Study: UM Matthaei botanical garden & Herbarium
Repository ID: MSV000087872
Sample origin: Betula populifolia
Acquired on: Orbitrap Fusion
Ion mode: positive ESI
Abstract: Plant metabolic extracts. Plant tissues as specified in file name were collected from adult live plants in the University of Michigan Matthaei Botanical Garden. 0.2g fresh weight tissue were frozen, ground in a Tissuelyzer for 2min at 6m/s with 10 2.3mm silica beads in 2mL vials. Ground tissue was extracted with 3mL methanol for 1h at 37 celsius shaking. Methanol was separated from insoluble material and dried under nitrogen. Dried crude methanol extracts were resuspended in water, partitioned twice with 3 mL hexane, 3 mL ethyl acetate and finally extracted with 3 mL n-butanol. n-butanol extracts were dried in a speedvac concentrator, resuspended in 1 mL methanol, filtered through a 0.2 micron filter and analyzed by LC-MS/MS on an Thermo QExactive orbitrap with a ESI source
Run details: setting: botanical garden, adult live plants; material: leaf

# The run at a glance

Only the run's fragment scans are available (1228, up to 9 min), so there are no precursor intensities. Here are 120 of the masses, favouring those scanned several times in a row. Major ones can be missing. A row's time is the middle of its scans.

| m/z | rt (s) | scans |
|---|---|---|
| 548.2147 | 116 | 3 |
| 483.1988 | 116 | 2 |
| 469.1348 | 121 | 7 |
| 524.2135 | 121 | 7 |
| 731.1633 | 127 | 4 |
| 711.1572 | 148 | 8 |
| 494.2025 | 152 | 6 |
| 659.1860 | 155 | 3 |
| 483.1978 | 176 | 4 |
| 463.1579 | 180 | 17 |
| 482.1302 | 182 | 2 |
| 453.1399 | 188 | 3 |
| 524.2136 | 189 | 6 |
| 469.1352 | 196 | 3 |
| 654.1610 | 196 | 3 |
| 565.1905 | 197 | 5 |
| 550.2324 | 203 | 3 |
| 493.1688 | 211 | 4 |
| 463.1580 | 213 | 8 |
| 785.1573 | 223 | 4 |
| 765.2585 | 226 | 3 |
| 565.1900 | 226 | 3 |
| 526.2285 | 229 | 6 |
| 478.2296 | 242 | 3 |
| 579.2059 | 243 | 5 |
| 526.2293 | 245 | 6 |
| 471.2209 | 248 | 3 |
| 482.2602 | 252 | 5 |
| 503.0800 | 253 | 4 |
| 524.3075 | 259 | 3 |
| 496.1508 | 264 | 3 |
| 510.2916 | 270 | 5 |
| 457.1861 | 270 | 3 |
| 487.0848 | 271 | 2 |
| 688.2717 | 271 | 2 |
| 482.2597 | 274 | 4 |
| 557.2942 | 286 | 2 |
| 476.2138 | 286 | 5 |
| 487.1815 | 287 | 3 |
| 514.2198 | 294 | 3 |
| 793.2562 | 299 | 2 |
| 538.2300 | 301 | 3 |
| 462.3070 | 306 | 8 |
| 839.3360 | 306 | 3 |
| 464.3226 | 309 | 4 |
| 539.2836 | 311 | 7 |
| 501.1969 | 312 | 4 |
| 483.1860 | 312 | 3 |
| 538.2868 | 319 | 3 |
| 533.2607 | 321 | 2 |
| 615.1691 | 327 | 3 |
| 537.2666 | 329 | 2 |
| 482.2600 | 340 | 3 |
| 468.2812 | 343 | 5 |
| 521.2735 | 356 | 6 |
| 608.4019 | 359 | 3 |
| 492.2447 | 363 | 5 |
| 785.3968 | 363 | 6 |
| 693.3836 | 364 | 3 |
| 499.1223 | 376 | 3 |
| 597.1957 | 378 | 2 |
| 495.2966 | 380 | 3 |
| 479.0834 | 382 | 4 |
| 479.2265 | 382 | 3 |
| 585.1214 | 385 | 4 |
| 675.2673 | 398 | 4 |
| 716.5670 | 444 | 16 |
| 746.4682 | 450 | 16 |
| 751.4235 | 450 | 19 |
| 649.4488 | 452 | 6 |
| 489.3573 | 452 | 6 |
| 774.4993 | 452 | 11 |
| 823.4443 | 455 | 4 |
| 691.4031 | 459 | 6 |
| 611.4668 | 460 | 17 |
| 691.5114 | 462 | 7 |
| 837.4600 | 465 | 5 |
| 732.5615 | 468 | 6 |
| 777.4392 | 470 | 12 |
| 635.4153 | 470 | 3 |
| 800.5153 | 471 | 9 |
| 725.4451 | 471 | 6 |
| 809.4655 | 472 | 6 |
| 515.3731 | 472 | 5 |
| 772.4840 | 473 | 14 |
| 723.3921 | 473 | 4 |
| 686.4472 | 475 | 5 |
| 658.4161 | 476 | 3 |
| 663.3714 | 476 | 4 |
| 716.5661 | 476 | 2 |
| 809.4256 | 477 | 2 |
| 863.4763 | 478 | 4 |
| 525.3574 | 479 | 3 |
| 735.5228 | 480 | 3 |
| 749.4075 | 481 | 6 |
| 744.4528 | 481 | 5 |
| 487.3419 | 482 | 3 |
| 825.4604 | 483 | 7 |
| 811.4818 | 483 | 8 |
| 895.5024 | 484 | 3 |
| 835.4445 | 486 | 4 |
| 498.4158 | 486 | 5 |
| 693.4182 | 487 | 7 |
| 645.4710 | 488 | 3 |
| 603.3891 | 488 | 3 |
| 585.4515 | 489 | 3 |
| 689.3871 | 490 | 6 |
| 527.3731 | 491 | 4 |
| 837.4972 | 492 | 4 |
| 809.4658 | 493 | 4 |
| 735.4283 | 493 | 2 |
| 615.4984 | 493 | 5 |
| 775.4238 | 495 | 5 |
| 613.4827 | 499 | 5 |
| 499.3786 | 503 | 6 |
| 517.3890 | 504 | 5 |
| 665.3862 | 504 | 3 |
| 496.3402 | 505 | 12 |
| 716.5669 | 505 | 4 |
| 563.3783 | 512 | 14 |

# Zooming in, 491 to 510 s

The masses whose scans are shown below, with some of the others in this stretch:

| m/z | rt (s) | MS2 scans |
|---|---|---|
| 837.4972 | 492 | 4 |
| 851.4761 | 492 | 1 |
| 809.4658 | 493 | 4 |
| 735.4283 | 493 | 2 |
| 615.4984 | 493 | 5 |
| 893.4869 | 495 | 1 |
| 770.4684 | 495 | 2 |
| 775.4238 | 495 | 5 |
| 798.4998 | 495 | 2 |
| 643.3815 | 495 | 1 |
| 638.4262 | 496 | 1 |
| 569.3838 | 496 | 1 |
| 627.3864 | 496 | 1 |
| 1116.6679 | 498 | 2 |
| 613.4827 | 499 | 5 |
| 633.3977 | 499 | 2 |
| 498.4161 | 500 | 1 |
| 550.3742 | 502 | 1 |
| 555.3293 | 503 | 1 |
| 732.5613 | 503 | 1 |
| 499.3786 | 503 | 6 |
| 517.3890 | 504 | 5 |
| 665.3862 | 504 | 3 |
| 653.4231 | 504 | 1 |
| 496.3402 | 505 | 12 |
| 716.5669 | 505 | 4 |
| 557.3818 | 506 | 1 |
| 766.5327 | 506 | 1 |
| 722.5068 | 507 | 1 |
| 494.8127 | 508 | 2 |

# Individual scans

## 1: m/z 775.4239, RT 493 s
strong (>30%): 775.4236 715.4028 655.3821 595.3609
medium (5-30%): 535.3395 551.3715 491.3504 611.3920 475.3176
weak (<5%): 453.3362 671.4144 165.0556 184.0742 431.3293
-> C40H64NaO13+; most likely C40H64O13 as [M+Na]+. No structure assigned.
Peak formulas, by exact mass:
- 775.4236 = precursor
- 715.4028 = C38H60NaO11+ (C2H4O2 lost)
- 655.3821 = C36H56NaO9+
- 611.3920 = C35H56NaO7+
- 595.3609 = C34H52NaO7+
- 535.3395 = C32H48NaO5+
- 491.3504 = C31H48NaO3+
- 475.3176 = C30H44NaO3+

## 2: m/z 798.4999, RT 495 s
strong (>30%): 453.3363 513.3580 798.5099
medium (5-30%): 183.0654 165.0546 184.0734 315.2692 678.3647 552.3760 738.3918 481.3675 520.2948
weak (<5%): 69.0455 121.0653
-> Ion formula probably C42H72NO13+.
Peak formulas, by exact mass:
- 798.5099 = precursor
- 552.3760 = C27H54NO10+
- 513.3580 = C32H49O5+
- 481.3675 = C32H49O3+
- 453.3363 = C30H45O3+
- 315.2692 = C22H35O+
- 183.0654 = C9H11O4+
- 165.0546 = C9H9O3+
- 121.0653 = C8H9O+

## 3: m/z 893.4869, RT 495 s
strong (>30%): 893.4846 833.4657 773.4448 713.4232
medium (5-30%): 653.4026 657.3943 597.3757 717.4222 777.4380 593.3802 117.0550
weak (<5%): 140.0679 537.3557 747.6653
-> Ion formula probably C45H74NaO16+.
Peak formulas, by exact mass:
- 893.4846 = precursor
- 833.4657 = C43H70NaO14+ (C2H4O2 lost)
- 777.4380 = C40H66NaO13+
- 713.4232 = C39H62NaO10+
- 653.4026 = C37H58NaO8+
- 597.3757 = C34H54NaO7+
- 593.3802 = C35H54NaO6+
- 537.3557 = C32H50NaO5+
- 117.0550 = C5H9O3+

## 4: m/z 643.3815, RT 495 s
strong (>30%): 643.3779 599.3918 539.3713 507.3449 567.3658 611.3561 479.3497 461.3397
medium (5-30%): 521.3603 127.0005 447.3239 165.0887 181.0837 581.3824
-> Candidate ion formulas, none certain: C35H56NaO9+, score 0.38. Precursor loses CH4O to 611.3561, CO2 to 599.3918.

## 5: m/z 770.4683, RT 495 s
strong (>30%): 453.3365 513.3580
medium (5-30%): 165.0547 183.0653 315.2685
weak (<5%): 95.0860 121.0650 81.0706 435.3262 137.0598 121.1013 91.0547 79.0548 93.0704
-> Elutes with scan 1, and the two masses fit one molecule, C40H64O13, as [M+Na]+ there and [M+NH4]+ here. That would make the ion C40H68NO13+.
Peak formulas, by exact mass:
- 513.3580 = C32H49O5+
- 453.3365 = C30H45O3+
- 315.2685 = C22H35O+
- 183.0653 = C9H11O4+
- 165.0547 = C9H9O3+
- 121.0650 = C8H9O+
- 95.0860 = C7H11+
- 81.0706 = C6H9+

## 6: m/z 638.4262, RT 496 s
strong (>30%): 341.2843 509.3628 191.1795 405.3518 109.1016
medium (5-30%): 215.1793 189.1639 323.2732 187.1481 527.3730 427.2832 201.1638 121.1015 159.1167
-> Ion formula probably C35H60NO9+.
Peak formulas, by exact mass:
- 527.3730 = C33H51O5+
- 509.3628 = C33H49O4+
- 341.2843 = C24H37O+
- 323.2732 = C24H35+
- 215.1793 = C16H23+
- 201.1638 = C15H21+
- 191.1795 = C14H23+
- 189.1639 = C14H21+
- 187.1481 = C14H19+
- 159.1167 = C12H15+
- 121.1015 = C9H13+
- 109.1016 = C8H13+

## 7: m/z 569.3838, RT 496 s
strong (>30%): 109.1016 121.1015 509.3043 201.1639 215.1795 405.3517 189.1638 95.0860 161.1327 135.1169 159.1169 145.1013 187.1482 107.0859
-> Ion formula C35H53O6+; adduct and structure open.
Peak formulas, by exact mass:
- 405.3517 = C30H45+
- 215.1795 = C16H23+
- 201.1639 = C15H21+
- 189.1638 = C14H21+
- 187.1482 = C14H19+
- 161.1327 = C12H17+
- 159.1169 = C12H15+
- 145.1013 = C11H13+
- 135.1169 = C10H15+
- 121.1015 = C9H13+
- 109.1016 = C8H13+
- 107.0859 = C8H11+
- 95.0860 = C7H11+

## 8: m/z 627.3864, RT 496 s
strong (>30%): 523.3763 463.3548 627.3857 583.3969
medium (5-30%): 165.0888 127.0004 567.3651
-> C35H56NaO8+; most likely C35H56O8 as [M+Na]+. No structure assigned. Likely class: Prenol lipids.
Candidates for C35H56O8 [M+Na]+, with the chance of each:
- 0.48 Papyriferic acid, CC(=O)OC1CC2C3(C)CCC(OC(=O)CC(=O)O)C(C)(C)C3CCC2(C)C2(C)CCC(C3(C)CCC(C(C)(C)O)O3)C12
- 0.05 CC(=O)OC1CC2C3(C)CCC(OC(=O)CC(=O)O)C(C)(C)C3CCC2(C)C2(C)CCC(O)(C(C)(O)CCC=C(C)C)C12
- 0.47 something else
Peak formulas, by exact mass:
- 627.3857 = precursor
- 583.3969 = C34H56NaO6+ (CO2 lost)
- 567.3651 = C33H52NaO6+ (C2H4O2 lost)
- 523.3763 = C32H52NaO4+
- 463.3548 = C30H48NaO2+
- 165.0888 = C8H14NaO2+
- 127.0004 = C3H4NaO4+

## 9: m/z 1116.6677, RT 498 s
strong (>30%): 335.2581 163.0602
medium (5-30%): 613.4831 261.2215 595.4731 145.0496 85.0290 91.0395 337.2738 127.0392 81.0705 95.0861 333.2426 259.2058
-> Small ions: 95.0861 C7H11+, 91.0395 C3H7O3+, 85.0290 C4H5O2+, 81.0705 C6H9+.

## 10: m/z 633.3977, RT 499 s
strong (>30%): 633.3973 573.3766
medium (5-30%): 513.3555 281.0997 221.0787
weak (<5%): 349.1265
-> C34H58NaO9+; most likely C34H58O9 as [M+Na]+. No structure assigned.
Peak formulas, by exact mass:
- 633.3973 = precursor
- 573.3766 = C32H54NaO7+ (C2H4O2 lost)
- 513.3555 = C30H50NaO5+
- 281.0997 = C12H18NaO6+
- 221.0787 = C10H14NaO4+

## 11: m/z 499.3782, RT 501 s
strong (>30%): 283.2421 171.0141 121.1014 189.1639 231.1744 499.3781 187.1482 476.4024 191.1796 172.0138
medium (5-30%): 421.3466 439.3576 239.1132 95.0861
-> Ion formula C32H51O4+; adduct and structure open. Likely class: Prenol lipids.
Peak formulas, by exact mass:
- 499.3781 = precursor
- 439.3576 = C30H47O2+ (C2H4O2 lost)
- 421.3466 = C30H45O+ (C2H6O3 lost)
- 283.2421 = C21H31+
- 231.1744 = C16H23O+
- 191.1796 = C14H23+
- 189.1639 = C14H21+
- 187.1482 = C14H19+
- 121.1014 = C9H13+
- 95.0861 = C7H11+

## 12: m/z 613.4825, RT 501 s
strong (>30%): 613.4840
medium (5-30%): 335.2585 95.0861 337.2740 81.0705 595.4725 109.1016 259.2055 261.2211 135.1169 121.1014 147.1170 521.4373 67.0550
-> Ion formula C39H65O5+; adduct and structure open. Likely class: Glycerolipids.
Peak formulas, by exact mass:
- 613.4840 = precursor
- 595.4725 = C39H63O4+ (H2O lost)
- 521.4373 = C36H57O2+ (C3H8O3 lost)
- 337.2740 = C21H37O3+
- 335.2585 = C21H35O3+
- 261.2211 = C18H29O+
- 259.2055 = C18H27O+
- 147.1170 = C11H15+
- 135.1169 = C10H15+
- 121.1014 = C9H13+
- 109.1016 = C8H13+
- 95.0861 = C7H11+
- 81.0705 = C6H9+
- 67.0550 = C5H7+

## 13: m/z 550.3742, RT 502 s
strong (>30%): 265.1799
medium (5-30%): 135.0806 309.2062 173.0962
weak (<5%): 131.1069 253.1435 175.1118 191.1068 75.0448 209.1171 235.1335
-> [M+NH4]+ of C31H48O7; best candidate, uncertain: CCCCOCCOCC(O)COc1ccc(C(C)(C)c2ccc(OCC(O)COCCCC)cc2)cc1. Likely class: Benzene and substituted derivatives.
Candidates for C31H48O7 [M+NH4]+, with the chance of each:
- 0.65 CCCCOCCOCC(O)COc1ccc(C(C)(C)c2ccc(OCC(O)COCCCC)cc2)cc1
- 0.03 CC(C)COCCOCC(O)COc1ccc(C(C)(C)c2ccc(OCC(O)COCC(C)C)cc2)cc1 (in silico)
- 0.32 something else
Peak formulas, by exact mass:
- 309.2062 = C18H29O4+
- 265.1799 = C16H25O3+
- 173.0962 = C12H13O+
- 135.0806 = C9H11O+
- 131.1069 = C7H15O2+

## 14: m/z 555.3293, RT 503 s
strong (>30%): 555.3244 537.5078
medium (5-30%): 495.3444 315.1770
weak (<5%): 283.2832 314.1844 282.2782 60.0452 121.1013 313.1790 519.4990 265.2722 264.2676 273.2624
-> Comes out with scan 13, and the two masses fit one molecule, C31H48O7, as [M+NH4]+ there and [M+Na]+ here. Going by this scan only: Small ions: 121.1013 C9H13+, 60.0452 C2H6NO+.

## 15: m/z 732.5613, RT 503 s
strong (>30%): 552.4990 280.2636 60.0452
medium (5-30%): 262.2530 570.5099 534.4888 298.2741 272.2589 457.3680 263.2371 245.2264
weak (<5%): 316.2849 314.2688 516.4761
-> C40H78NO10+; most likely C40H77NO10 as [M+H]+. No structure assigned. Likely class: Sphingolipids.
Peak formulas, by exact mass:
- 570.5099 = C34H68NO5+
- 552.4990 = C34H66NO4+
- 534.4888 = C34H64NO3+
- 298.2741 = C18H36NO2+
- 280.2636 = C18H34NO+
- 272.2589 = C16H34NO2+
- 263.2371 = C18H31O+
- 262.2530 = C18H32N+
- 245.2264 = C18H29+
- 60.0452 = C2H6NO+

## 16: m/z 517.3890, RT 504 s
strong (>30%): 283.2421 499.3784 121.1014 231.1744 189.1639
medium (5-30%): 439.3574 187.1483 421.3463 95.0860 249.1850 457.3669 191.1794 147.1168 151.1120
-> C32H53O5+; most likely C32H52O5 as [M+H]+. No structure assigned.
Peak formulas, by exact mass:
- 499.3784 = C32H51O4+ (H2O lost)
- 457.3669 = C30H49O3+ (C2H4O2 lost)
- 439.3574 = C30H47O2+ (C2H6O3 lost)
- 421.3463 = C30H45O+
- 283.2421 = C21H31+
- 249.1850 = C16H25O2+
- 231.1744 = C16H23O+
- 191.1794 = C14H23+
- 189.1639 = C14H21+
- 187.1483 = C14H19+
- 151.1120 = C10H15O+
- 147.1168 = C11H15+
- 121.1014 = C9H13+
- 95.0860 = C7H11+

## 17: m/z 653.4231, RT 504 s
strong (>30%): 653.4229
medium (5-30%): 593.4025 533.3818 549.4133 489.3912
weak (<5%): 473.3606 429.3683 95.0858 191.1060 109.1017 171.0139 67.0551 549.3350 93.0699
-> Precursor loses C2H4O2 to 593.4025, C6H12O6 to 473.3606.

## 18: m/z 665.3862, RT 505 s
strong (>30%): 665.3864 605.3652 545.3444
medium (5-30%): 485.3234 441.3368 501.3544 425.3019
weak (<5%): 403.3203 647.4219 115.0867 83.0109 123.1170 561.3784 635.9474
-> C34H58NaO11+; most likely C34H58O11 as [M+Na]+. No structure assigned.
Peak formulas, by exact mass:
- 665.3864 = precursor
- 605.3652 = C32H54NaO9+ (C2H4O2 lost)
- 545.3444 = C30H50NaO7+
- 501.3544 = C29H50NaO5+
- 485.3234 = C28H46NaO5+
- 425.3019 = C26H42NaO3+
- 123.1170 = C9H15+
- 83.0109 = C2H4NaO2+

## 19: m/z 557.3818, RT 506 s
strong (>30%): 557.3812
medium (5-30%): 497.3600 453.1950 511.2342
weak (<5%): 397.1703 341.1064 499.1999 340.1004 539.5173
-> Ion formula C32H54NaO6+; adduct and structure open. Another ion of the same compound would help confirm this.

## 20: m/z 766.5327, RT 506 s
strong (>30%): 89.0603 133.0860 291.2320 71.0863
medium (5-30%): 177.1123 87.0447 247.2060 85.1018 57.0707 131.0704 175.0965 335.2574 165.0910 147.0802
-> Tentatively CCCCCCCCCc1ccc(OCCOCCOCCOCCOCCOCCOCCOCCOCCOCCOCCOCCO)cc1 or a related isomer (C39H72O13, [M+NH4]+).
Candidates for C39H72O13 [M+NH4]+, with the chance of each:
- 0.33 CCCCCCCCCc1ccc(OCCOCCOCCOCCOCCOCCOCCOCCOCCOCCOCCOCCO)cc1
- 0.04 CCCCCCC(C)(C)c1ccc(OCCOCCOCCOCCOCCOCCOCCOCCOCCOCCOCCOCCO)cc1
- 0.63 something else
Peak formulas, by exact mass:
- 335.2574 = C21H35O3+
- 291.2320 = C19H31O2+
- 247.2060 = C17H27O+
- 177.1123 = C8H17O4+
- 175.0965 = C8H15O4+
- 165.0910 = C10H13O2+
- 147.0802 = C10H11O+
- 133.0860 = C6H13O3+
- 131.0704 = C6H11O3+
- 89.0603 = C4H9O2+
- 87.0447 = C4H7O2+
- 85.1018 = C6H13+
- 71.0863 = C5H11+
- 57.0707 = C4H9+

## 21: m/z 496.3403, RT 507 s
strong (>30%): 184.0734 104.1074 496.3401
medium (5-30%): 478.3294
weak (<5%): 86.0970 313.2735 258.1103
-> Fragments are those of a lysophosphatidylcholine. Mass fits LPC 16:0, C24H50NO7P, as [M+H]+.
Peak formulas, by exact mass:
- 496.3401 = precursor
- 478.3294 = C24H49NO6P+ (H2O lost)
- 184.0734 = C5H15NO4P+
- 104.1074 = C5H14NO+
- 86.0970 = C5H12N+

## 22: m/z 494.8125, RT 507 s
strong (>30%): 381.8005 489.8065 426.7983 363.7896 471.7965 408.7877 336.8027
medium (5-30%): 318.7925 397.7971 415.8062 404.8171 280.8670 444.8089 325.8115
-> Reads as inorganic or metal-containing ion.

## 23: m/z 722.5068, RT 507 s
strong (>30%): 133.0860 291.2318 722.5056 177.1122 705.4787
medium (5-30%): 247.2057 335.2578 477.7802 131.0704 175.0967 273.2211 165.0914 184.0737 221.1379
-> Tentatively CCCCCCCCCc1ccc(OCCOCCOCCOCCOCCOCCOCCOCCOCCOCCOCCO)cc1 or a related isomer (C37H68O12, [M+NH4]+). Likely class: Phenol ethers.
Candidates for C37H68O12 [M+NH4]+, with the chance of each:
- 0.39 CCCCCCCCCc1ccc(OCCOCCOCCOCCOCCOCCOCCOCCOCCOCCOCCO)cc1
- 0.05 CCCCCCC(C)(C)c1ccc(OCCOCCOCCOCCOCCOCCOCCOCCOCCOCCOCCO)cc1
- 0.05 CCC(C)CCC(CC)c1ccc(OCCOCCOCCOCCOCCOCCOCCOCCOCCOCCOCCO)cc1
- 0.04 CCCCCC(C)(CC)c1ccc(OCCOCCOCCOCCOCCOCCOCCOCCOCCOCCOCCO)cc1
- 0.47 something else
Peak formulas, by exact mass:
- 722.5056 = precursor
- 705.4787 = C37H69O12+ (NH3 lost)
- 335.2578 = C21H35O3+
- 291.2318 = C19H31O2+
- 273.2211 = C19H29O+
- 247.2057 = C17H27O+
- 221.1379 = C10H21O5+
- 177.1122 = C8H17O4+
- 175.0967 = C8H15O4+
- 165.0914 = C10H13O2+
- 133.0860 = C6H13O3+
- 131.0704 = C6H11O3+

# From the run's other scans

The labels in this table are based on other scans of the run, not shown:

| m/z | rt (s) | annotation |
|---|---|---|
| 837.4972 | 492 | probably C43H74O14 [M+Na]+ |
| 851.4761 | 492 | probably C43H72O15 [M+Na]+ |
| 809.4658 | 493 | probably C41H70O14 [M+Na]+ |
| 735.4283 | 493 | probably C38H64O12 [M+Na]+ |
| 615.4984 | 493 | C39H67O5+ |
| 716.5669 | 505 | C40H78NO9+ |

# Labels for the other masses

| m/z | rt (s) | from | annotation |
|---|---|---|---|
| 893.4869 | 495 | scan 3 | tentatively C45H74NaO16+ |
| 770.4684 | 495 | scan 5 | probably C40H64O13 [M+NH4]+ |
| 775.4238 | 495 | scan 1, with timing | probably [M+Na]+ of the molecule that gives 770.4684 (C40H64O13) |
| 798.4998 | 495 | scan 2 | tentatively C42H72NO13+ |
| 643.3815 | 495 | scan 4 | no label |
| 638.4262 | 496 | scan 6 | tentatively C35H60NO9+ |
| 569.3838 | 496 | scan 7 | C35H53O6+ |
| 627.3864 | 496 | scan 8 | probably C35H56O8 [M+Na]+ |
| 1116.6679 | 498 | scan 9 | no label |
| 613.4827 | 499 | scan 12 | C39H65O5+ |
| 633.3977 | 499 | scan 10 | probably C34H58O9 [M+Na]+ |
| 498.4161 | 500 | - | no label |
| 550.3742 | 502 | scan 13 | tentatively CCCCOCCOCC(O)COc1ccc(C(C)(C)c2ccc(OCC(O)COCCCC)cc2)cc1, C31H48O7 [M+NH4]+, usually a lab contaminant |
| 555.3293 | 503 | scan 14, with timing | probably [M+Na]+ of the molecule that gives 550.3742 (C31H48O7), usually a lab contaminant |
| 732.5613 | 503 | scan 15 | probably C40H77NO10 [M+H]+ |
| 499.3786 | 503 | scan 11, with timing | probably [M+H-H2O]+ of the molecule that gives 517.3890 (C32H52O5) |
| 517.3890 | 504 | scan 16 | probably C32H52O5 [M+H]+ |
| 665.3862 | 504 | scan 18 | probably C34H58O11 [M+Na]+ |
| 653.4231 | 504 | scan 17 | no label |
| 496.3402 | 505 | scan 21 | LPC 16:0, C24H50NO7P [M+H]+ |
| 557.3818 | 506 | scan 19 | probably C32H54NaO6+ |
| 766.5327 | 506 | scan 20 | tentatively CCCCCCCCCc1ccc(OCCOCCOCCOCCOCCOCCOCCOCCOCCOCCOCCOCCO)cc1 or an isomer, C39H72O13 [M+NH4]+, usually a lab contaminant |
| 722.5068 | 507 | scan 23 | tentatively CCCCCCCCCc1ccc(OCCOCCOCCOCCOCCOCCOCCOCCOCCOCCOCCO)cc1 or an isomer, C37H68O12 [M+NH4]+, usually a lab contaminant |
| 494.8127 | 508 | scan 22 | probably an inorganic or metal-containing ion |

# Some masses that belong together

- At 495 s, 2 masses probably come from one molecule, C40H64O13: 770.4684 [M+NH4]+ and 775.4238 [M+Na]+.
- At 502 s, 2 masses probably come from one molecule, tentatively CCCCOCCOCC(O)COc1ccc(C(C)(C)c2ccc(OCC(O)COCCCC)cc2)cc1 (C31H48O7), usually a lab contaminant: 550.3742 [M+NH4]+ and 555.3293 [M+Na]+.
- At 504 s, 2 masses probably come from one molecule, C32H52O5: 517.3890 [M+H]+ and 499.3786 [M+H-H2O]+.